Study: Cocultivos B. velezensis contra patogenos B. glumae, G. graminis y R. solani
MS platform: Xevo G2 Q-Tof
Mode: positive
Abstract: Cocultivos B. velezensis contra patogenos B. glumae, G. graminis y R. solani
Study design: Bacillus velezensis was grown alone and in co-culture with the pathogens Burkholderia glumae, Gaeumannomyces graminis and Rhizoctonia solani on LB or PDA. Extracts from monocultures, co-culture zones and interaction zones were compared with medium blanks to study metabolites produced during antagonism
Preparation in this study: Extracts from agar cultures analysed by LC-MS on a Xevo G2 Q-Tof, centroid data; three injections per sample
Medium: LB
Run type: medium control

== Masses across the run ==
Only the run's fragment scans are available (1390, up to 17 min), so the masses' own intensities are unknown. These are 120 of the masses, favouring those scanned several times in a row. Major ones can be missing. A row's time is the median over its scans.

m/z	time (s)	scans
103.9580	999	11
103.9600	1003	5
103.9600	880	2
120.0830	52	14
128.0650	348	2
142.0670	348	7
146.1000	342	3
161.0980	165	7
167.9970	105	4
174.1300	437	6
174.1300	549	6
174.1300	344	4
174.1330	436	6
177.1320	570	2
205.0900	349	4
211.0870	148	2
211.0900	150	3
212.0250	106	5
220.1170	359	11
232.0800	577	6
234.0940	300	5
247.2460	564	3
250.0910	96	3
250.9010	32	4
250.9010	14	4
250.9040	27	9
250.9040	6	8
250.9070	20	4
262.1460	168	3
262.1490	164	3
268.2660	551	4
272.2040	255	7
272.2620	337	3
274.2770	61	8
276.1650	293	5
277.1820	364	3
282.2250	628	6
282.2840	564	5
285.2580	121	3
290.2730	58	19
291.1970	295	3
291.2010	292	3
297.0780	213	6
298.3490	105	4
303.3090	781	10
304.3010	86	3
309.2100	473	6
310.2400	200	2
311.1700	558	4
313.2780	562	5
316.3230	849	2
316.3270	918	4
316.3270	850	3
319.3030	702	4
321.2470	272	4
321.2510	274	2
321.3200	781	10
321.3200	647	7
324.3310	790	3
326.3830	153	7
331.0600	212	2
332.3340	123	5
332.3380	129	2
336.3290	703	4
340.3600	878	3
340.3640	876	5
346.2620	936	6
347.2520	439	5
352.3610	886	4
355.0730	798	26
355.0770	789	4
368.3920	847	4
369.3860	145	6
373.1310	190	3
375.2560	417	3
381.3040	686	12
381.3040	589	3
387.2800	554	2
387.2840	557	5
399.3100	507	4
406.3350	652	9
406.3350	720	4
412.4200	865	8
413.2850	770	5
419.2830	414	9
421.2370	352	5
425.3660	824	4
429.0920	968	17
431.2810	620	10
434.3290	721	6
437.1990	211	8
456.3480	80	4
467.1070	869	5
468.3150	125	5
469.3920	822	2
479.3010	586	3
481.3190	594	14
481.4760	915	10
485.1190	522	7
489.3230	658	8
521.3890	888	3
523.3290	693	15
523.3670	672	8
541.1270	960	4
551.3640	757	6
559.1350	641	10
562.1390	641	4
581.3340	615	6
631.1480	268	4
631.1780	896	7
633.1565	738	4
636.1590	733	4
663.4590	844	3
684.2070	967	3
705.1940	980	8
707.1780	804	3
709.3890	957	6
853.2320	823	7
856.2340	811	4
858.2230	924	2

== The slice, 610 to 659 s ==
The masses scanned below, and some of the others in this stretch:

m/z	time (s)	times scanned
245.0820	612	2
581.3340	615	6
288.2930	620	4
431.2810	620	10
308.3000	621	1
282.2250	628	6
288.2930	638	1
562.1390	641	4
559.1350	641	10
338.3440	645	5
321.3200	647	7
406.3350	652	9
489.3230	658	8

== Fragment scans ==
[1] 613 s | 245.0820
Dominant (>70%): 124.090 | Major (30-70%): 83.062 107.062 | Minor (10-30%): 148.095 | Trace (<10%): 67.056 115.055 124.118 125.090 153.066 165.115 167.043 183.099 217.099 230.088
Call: Fragments with one fitting formula: 115.055 C9H7+, 107.062 C6H7N2+, 83.062 C4H7N2+.

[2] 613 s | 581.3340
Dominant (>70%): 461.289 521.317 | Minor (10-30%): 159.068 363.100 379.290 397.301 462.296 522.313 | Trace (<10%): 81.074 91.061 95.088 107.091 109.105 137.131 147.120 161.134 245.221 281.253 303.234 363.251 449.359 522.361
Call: Best ion formula, uncertain: C29H50NaO10+. (p = 0.60).
Annotated peaks:
- 521.317 = C29H45O8+
- 461.289 = C25H42NaO6+
- 303.234 = C20H31O2+
- 161.134 = C12H17+

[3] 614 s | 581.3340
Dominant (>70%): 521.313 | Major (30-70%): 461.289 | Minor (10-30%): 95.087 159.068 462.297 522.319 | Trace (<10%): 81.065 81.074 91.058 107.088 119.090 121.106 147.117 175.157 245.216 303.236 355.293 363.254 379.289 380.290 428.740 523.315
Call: Best ion formula, uncertain: C29H50NaO10+. (p = 0.60).
Annotated peaks:
- 521.313 = C27H46NaO8+
- 462.297 = C25H43NaO6+•
- 461.289 = C25H42NaO6+
- 379.289 = C23H39O4+
- 147.117 = C11H15+
- 95.087 = C7H11+

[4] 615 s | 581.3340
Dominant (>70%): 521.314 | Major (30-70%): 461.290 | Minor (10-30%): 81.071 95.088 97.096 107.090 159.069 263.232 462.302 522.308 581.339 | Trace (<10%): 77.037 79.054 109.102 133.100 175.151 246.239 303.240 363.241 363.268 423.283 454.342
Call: Best ion formula, uncertain: C29H50NaO10+. (p = 0.58).
Annotated peaks:
- 581.339 = precursor
- 462.302 = C27H42O6+•
- 461.290 = C25H42NaO6+
- 363.241 = C18H35O7+
- 109.102 = C8H13+
- 81.071 = C6H9+

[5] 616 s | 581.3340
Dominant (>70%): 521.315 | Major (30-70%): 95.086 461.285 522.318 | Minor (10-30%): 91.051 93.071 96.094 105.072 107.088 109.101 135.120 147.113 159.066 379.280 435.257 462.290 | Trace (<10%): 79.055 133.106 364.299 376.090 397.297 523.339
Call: C29H50NaO10+; most likely C29H50O10 as [M+Na]+. No structure assigned. This scan alone may not settle the call. (p = 0.93).
Annotated peaks:
- 159.066 = C7H11O4+
- 105.072 = C8H9+
- 95.086 = C7H11+
- 93.071 = C7H9+
- 79.055 = C6H7+

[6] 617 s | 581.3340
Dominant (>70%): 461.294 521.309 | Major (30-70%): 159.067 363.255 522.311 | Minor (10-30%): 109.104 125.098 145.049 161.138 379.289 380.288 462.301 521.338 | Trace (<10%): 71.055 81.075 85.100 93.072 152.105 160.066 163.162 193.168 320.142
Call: C29H50NaO10+; most likely C29H50O10 as [M+Na]+. No structure assigned. This scan alone may not settle the call. (p = 0.92).
Annotated peaks:
- 521.338 = C26H49O10+
- 462.301 = C27H42O6+•
- 461.294 = C27H41O6+
- 363.255 = C22H35O4+
- 159.067 = C7H11O4+
- 145.049 = C4H10NaO4+

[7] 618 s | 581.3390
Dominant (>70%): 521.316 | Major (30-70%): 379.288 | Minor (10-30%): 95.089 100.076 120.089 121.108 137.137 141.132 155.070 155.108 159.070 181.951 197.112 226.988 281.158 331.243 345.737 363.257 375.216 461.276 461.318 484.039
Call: Precursor loses C2H4O2 to 521.316. Fragments with one fitting formula: 155.108 C9H15O2+.

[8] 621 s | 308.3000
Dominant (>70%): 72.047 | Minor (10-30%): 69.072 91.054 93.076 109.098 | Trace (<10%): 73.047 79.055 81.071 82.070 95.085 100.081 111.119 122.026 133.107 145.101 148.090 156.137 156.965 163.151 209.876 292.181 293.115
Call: Fragments with one fitting formula: 91.054 C7H7+, 79.055 C6H7+.

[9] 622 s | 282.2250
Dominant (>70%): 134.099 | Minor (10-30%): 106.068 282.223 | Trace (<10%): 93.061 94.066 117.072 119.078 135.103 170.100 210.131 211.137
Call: Best ion formula, uncertain: C20H28N+. This scan alone may not settle the call. Much of the strong signal is not assigned to this ion.

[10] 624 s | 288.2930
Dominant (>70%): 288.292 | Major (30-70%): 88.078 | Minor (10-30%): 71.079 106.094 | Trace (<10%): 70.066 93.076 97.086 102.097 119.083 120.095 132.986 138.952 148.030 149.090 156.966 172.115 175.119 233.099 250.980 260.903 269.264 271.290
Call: Best ion formula, uncertain: C17H38NO2+. This scan alone may not settle the call.

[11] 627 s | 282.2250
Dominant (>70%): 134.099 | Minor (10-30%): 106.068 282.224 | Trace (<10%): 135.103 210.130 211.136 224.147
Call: Best ion formula, uncertain: C20H28N+. This scan alone may not settle the call. Much of the strong signal is not assigned to this ion.

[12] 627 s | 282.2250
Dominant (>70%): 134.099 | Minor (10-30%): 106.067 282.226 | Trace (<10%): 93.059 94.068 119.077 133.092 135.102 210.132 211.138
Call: Best ion formula, uncertain: C20H28N+. This scan alone may not settle the call. Much of the strong signal is not assigned to this ion.

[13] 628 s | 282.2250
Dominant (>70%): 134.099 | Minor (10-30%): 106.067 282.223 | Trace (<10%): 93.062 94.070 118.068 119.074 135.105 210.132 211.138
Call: Best ion formula, uncertain: C20H28N+. This scan alone may not settle the call. Much of the strong signal is not assigned to this ion.

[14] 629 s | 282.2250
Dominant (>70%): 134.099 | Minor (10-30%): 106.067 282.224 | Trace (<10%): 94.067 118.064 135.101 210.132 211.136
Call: Best ion formula, uncertain: C20H28N+. This scan alone may not settle the call. Much of the strong signal is not assigned to this ion.

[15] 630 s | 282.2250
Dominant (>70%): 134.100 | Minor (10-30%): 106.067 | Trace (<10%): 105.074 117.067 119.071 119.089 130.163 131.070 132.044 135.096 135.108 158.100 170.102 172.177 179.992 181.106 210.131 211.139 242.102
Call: Best ion formula, uncertain: C20H28N+. This scan alone may not settle the call. Much of the strong signal is not assigned to this ion.

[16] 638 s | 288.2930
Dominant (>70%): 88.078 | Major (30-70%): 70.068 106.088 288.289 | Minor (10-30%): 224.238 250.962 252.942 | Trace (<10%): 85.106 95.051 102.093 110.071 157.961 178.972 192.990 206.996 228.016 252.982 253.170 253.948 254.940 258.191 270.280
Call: Best ion formula, uncertain: C17H38NO2+. Much of the strong signal is not assigned to this ion.

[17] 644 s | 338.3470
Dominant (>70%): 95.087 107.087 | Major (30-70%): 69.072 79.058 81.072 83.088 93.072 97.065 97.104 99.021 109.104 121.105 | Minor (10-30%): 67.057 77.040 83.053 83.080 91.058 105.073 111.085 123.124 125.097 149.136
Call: Fragments with one fitting formula: 125.097 C8H13O+, 107.087 C8H11+, 77.040 C6H5+.

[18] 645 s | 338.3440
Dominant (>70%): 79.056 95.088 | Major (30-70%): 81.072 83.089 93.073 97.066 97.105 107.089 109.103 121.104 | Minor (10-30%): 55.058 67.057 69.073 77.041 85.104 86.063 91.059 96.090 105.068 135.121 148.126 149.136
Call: Ion formula C22H44NO+; adduct and structure open. Much of the strong signal is not assigned to this ion.

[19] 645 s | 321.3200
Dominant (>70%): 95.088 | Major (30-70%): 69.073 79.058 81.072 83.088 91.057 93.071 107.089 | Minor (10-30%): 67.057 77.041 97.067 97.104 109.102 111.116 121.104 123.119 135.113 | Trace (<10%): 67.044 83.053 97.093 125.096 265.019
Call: Fragments with one fitting formula: 109.102 C8H13+, 93.071 C7H9+.

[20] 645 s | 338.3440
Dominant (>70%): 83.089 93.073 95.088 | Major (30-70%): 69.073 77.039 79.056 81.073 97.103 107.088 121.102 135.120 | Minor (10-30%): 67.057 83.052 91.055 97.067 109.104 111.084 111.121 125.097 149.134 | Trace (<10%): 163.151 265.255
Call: Ion formula C22H44NO+; adduct and structure open. Much of the strong signal is not assigned to this ion.

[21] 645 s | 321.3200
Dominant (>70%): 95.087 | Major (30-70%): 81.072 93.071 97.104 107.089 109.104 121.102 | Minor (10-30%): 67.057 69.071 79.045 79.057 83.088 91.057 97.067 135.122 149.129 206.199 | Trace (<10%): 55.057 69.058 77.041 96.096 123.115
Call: Fragments with one fitting formula: 121.102 C9H13+.

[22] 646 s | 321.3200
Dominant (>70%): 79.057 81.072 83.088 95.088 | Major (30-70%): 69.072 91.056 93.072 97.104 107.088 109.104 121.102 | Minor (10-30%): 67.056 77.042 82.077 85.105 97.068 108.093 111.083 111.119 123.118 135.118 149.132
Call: Fragments with one fitting formula: 121.102 C9H13+.

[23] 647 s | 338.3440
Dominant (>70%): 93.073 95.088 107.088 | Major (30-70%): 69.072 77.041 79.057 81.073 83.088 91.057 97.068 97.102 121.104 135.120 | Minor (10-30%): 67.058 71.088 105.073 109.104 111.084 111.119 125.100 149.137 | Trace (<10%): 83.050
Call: Ion formula C22H44NO+; adduct and structure open. Much of the strong signal is not assigned to this ion.

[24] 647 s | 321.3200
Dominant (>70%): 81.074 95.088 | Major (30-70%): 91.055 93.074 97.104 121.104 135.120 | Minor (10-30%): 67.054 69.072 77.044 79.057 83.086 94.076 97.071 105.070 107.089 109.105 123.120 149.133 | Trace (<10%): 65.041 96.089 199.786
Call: Fragments with one fitting formula: 105.070 C8H9+, 91.055 C7H7+, 83.086 C6H11+, 67.054 C5H7+. Often a marker: 91.055 (benzyl or tropylium); isomers are possible.

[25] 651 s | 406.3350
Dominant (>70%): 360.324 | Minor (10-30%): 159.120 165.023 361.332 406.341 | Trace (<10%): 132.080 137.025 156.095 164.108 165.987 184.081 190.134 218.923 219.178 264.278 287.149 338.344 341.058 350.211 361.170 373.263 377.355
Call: Best ion formula, uncertain: C25H44NO3+.

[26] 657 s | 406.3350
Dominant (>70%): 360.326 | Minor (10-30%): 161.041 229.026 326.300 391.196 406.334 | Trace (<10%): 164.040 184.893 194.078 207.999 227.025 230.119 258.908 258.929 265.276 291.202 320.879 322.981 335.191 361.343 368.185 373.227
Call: Best ion formula, uncertain: C25H44NO3+.

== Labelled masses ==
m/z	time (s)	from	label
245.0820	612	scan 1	unassigned
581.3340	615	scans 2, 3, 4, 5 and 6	probably C29H50O10 [M+Na]+
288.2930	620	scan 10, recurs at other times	tentatively C17H38NO2+ (perhaps background, or a peak's tail)
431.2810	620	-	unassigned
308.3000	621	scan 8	unassigned
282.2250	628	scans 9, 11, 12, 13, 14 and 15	tentatively C20H28N+ (the spectrum may be mixed)
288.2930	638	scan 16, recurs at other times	tentatively C17H38NO2+ (the spectrum may be mixed) (perhaps background, or a peak's tail)
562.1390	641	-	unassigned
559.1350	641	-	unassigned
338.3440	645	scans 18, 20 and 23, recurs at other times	probably C22H44NO+ (the spectrum may be mixed) (perhaps background, or a peak's tail)
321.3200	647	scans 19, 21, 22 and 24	unassigned
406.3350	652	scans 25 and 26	tentatively C25H44NO3+
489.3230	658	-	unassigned